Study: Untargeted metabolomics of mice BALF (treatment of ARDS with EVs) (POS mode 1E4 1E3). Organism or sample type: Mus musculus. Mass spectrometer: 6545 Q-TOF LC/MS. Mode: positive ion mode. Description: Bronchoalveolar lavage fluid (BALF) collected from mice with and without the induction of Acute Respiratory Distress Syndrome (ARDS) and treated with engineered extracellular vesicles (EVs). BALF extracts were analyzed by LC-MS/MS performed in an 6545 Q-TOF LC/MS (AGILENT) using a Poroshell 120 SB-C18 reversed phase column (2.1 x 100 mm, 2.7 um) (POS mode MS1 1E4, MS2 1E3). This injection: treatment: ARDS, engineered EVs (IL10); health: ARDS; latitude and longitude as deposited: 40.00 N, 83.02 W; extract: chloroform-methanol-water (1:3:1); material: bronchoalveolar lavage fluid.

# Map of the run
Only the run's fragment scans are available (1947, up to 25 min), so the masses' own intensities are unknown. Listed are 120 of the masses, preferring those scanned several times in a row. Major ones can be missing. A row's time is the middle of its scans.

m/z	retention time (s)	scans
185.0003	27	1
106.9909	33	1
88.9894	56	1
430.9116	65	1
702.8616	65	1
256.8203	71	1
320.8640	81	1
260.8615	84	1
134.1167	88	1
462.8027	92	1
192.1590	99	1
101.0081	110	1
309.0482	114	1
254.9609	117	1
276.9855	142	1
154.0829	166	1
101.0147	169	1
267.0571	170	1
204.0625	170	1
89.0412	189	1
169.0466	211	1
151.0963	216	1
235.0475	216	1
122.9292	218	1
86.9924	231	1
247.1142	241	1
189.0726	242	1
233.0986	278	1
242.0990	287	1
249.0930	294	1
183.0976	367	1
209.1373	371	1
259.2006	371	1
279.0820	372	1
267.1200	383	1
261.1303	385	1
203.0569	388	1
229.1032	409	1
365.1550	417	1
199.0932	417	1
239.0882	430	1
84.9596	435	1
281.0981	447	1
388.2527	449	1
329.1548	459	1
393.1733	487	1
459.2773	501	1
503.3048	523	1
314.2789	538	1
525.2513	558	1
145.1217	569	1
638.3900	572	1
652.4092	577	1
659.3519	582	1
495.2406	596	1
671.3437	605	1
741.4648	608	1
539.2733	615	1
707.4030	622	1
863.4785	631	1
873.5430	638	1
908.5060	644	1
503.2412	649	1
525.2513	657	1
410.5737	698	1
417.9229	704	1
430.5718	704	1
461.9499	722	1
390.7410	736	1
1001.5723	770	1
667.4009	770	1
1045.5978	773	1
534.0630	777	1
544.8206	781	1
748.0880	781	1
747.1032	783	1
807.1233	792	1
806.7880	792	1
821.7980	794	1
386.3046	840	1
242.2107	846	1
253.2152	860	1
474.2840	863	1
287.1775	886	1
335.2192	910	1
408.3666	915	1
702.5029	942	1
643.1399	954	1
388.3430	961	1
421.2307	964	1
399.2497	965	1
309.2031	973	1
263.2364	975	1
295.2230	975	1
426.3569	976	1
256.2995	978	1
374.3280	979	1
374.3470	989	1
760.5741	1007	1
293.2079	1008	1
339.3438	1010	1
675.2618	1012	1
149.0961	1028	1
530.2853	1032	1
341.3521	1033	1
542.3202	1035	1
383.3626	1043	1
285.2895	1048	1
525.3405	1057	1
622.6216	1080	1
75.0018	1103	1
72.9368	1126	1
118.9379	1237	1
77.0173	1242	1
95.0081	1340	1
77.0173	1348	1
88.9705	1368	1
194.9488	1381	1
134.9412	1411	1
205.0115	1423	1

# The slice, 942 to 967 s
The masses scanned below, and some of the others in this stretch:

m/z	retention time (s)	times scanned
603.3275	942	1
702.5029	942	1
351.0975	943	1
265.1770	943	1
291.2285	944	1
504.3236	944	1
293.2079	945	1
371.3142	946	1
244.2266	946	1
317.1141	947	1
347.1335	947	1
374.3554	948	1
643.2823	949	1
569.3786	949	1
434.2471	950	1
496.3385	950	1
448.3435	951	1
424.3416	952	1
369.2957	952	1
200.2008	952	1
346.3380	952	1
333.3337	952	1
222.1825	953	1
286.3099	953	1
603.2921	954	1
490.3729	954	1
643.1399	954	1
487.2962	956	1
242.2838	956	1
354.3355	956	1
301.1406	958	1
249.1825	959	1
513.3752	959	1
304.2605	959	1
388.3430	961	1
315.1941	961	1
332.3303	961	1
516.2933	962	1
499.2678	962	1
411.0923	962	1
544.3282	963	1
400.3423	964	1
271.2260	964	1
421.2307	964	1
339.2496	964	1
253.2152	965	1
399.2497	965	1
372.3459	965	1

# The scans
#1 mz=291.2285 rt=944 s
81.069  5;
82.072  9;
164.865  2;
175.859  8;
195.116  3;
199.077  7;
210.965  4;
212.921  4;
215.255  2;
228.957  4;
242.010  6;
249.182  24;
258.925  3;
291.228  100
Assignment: Neutral losses: C3H6 to 249.182. Ion formula probably C17H32NaO2+. Another ion of the same compound would help confirm this.

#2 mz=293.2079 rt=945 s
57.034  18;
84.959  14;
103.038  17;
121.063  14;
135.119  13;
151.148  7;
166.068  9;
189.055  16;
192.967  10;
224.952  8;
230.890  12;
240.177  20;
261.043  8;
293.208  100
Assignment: Ion formula probably C16H30NaO3+. Another ion of the same compound would help confirm this.

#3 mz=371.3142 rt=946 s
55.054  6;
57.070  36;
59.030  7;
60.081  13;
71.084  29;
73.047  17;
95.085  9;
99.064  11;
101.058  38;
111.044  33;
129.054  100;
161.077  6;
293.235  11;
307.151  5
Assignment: Composition C22H43O4+; not identified further.

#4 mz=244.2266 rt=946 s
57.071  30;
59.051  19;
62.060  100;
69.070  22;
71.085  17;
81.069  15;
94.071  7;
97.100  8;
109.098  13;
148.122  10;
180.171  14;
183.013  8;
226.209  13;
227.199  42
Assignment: [M+H]+ of NAE 12:0, C14H29NO2 (rule-based lipid annotation).

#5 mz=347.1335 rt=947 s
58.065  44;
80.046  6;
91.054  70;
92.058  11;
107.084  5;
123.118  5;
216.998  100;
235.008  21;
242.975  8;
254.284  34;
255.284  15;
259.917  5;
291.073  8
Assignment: No formula scored well. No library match.

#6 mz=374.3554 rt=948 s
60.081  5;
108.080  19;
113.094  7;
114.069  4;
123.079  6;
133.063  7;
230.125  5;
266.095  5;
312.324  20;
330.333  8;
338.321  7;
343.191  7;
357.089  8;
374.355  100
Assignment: No formula scored well. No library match.

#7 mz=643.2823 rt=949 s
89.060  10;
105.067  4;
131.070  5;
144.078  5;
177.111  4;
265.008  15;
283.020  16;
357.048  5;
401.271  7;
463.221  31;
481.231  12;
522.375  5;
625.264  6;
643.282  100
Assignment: Neutral losses: C6H10O5 to 481.231, C6H12O6 to 463.221. No formula scored well. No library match.

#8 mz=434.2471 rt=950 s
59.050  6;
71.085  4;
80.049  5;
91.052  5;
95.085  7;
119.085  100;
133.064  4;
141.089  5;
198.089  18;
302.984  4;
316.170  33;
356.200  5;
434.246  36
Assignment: No formula scored well. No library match.

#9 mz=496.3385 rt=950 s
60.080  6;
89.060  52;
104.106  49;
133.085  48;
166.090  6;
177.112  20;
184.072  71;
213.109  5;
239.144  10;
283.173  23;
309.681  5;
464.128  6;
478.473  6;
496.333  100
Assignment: lysophosphatidylcholine; LPC 16:0; C24H50NO7P; [M+H]+.

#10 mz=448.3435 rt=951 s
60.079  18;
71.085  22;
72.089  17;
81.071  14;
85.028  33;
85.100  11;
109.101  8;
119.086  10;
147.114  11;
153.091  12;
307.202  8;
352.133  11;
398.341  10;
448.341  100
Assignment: Ion formula probably C27H46NO4+. This scan alone may not settle the call.

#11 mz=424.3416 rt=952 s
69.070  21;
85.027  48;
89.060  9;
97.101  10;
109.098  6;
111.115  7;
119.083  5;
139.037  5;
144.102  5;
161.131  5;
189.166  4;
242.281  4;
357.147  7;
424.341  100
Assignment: Composition C25H46NO4+; not identified further.

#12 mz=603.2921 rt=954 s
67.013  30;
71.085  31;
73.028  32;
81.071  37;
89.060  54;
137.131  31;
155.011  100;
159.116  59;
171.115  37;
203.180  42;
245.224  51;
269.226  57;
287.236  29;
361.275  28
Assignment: No formula scored well. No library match.

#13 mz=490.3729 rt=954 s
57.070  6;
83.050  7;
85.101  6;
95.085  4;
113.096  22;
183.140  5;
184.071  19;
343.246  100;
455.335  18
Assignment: Composition C26H52NO7+; not identified further.

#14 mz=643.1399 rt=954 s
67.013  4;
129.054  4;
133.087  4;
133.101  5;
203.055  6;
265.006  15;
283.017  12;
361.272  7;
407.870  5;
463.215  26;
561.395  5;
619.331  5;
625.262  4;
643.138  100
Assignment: No formula scored well. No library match.

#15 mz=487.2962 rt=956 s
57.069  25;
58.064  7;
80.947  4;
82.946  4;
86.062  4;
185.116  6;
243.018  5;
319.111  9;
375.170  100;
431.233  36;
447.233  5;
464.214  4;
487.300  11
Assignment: Neutral losses: C4H8 to 431.233. Ion formula probably C29H44O4P+.
Candidates for C29H43O4P [M+H]+, with the chance of each: 0.48 CC(C)(C)c1cc2c(c(C(C)(C)C)c1)OP(=O)(O)Oc1c(cc(C(C)(C)C)cc1C(C)(C)C)C2; 0.52 other

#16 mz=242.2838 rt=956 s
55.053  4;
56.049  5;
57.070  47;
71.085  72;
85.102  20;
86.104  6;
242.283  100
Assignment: Composition C16H36N+; not identified further. Likely class: Organonitrogen compounds.

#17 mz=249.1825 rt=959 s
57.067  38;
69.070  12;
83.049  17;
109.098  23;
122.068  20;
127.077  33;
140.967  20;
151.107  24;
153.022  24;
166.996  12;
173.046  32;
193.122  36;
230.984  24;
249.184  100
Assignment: No formula scored well. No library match.

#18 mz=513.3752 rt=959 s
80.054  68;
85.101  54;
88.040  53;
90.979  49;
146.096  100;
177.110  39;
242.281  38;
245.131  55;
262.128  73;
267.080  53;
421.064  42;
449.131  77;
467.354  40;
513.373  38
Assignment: No formula scored well. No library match.

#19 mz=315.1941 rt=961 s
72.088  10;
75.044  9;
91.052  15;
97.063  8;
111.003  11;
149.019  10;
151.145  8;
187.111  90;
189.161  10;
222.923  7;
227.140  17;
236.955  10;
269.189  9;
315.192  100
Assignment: Likely CC(C)c1ccc2c(c1)C(=O)CC1C(C)(C(=O)O)CCCC21C or a close isomer (C20H26O3, [M+H]+).
Candidates for C20H26O3 [M+H]+, with the chance of each: 0.43 CC(C)c1ccc2c(c1)C(=O)CC1C(C)(C(=O)O)CCCC21C; 0.16 CC(C)c1ccc2c(c1)C(=O)CC1C(C)(OC=O)CCCC21C; 0.41 other

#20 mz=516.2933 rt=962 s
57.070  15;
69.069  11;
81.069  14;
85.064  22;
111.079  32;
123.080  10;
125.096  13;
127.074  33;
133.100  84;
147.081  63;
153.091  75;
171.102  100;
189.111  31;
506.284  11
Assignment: Likely formula C29H38O7 ([M+NH4]+, ion C29H42NO7+).

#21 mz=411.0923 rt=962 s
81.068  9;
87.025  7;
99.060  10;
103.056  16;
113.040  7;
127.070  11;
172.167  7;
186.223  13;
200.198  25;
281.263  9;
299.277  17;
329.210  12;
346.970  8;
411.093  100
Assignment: No formula scored well. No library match.

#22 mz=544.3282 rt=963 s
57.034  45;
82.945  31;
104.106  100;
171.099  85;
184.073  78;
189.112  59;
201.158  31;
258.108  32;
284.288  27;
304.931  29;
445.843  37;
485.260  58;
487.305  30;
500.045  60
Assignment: No formula scored well. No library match.

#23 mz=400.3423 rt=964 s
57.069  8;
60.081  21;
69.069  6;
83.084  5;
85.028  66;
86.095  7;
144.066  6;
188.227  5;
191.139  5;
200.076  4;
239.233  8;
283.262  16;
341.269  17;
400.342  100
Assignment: Lipid: CAR 16:0 (C23H45NO4, [M+H]+).

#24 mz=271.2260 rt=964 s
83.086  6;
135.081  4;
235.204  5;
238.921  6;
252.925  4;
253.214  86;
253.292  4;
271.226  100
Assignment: Composition C16H31O3+; not identified further.
Candidates for C16H30O3 [M+H]+, with the chance of each: 0.14 13-hydroxy-13-methyl-oxacyclohexadecan-2-one, CC1(O)CCCCCCCCCCC(=O)OCCC1; 0.05 8-Oxohexadecanoic acid, CCCCCCCCC(=O)CCCCCCC(=O)O; 0.03 15-oxo-hexadecanoic acid, CC(=O)CCCCCCCCCCCCCC(=O)O; 0.78 other

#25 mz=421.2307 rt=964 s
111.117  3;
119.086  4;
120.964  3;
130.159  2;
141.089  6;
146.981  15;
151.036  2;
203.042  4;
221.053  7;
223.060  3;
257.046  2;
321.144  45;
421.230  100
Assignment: [M+Na]+ of C18H39O7P. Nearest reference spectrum Tri(butoxyethyl)phosphate, CCCCOCCOP(=O)(OCCOCCCC)OCCOCCCC; the fit is partial, so an isomer is as likely.

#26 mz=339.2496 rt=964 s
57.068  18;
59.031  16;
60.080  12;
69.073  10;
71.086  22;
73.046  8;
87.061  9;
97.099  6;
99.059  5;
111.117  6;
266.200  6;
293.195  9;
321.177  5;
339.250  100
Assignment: [M+Na]+ of C18H36O4; a weak lead is 9,10-Dihydroxystearic acid, CCCCCCCCC(O)C(O)CCCCCCCC(=O)O or something close to it.

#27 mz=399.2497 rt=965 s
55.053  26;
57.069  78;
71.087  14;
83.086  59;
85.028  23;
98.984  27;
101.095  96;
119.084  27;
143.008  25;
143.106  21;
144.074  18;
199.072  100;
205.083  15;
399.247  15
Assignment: Comes out with scan 25, and together they fit one molecule, C18H39O7P, as [M+Na]+ there and [M+H]+ here. Best structure, with high confidence: Tri(butoxyethyl)phosphate, CCCCOCCOP(=O)(OCCOCCCC)OCCOCCCC (C18H39O7P, [M+H]+).
Candidates for C18H39O7P [M+H]+, with the chance of each: 0.90 Tri(butoxyethyl)phosphate, CCCCOCCOP(=O)(OCCOCCCC)OCCOCCCC; 0.10 other

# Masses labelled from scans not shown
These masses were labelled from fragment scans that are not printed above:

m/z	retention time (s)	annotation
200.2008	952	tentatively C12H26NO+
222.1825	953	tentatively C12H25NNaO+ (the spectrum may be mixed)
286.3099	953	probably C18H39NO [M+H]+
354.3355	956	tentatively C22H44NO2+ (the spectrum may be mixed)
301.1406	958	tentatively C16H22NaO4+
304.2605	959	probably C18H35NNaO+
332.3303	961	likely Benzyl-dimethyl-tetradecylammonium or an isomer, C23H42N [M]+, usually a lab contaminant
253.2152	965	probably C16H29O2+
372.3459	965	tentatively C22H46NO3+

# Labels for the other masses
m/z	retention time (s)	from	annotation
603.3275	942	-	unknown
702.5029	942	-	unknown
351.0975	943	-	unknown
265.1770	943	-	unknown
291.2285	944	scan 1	tentatively C17H32NaO2+
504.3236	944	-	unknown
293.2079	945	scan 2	tentatively C16H30NaO3+
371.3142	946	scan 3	C22H43O4+
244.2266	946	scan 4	NAE 12:0, C14H29NO2 [M+H]+
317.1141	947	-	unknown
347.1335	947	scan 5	unknown
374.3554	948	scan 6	unknown
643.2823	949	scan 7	unknown
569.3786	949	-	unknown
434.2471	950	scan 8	unknown
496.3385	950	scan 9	LPC 16:0, C24H50NO7P [M+H]+
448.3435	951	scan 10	tentatively C27H46NO4+
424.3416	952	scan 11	C25H46NO4+
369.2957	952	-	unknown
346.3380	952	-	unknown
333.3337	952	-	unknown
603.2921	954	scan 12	unknown
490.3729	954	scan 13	C26H52NO7+
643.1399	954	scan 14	unknown
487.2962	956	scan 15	tentatively C29H44O4P+
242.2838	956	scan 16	C16H36N+
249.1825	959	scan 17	unknown
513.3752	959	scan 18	unknown
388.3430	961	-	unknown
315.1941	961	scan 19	likely CC(C)c1ccc2c(c1)C(=O)CC1C(C)(C(=O)O)CCCC21C or an isomer, C20H26O3 [M+H]+
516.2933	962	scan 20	probably C29H38O7 [M+NH4]+
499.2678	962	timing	probably [M+H]+ of the molecule that gives 516.2933 (C29H38O7)
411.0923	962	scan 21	unknown
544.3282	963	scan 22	unknown
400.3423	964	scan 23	CAR 16:0, C23H45NO4 [M+H]+
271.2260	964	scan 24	C16H31O3+
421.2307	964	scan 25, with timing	probably [M+Na]+ of the molecule that gives 399.2497 (Tri(butoxyethyl)phosphate), usually a lab contaminant
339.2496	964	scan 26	tentatively 9,10-Dihydroxystearic acid or an isomer, C18H36O4 [M+Na]+
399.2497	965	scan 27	Tri(butoxyethyl)phosphate, C18H39O7P [M+H]+, usually a lab contaminant

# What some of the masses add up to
- At 962 s, 2 masses probably come from one molecule, C29H38O7: 516.2933 [M+NH4]+ and 499.2678 [M+H]+.
- At 965 s, 2 masses probably come from one molecule, Tri(butoxyethyl)phosphate (C18H39O7P), usually a lab contaminant: 399.2497 [M+H]+ and 421.2307 [M+Na]+.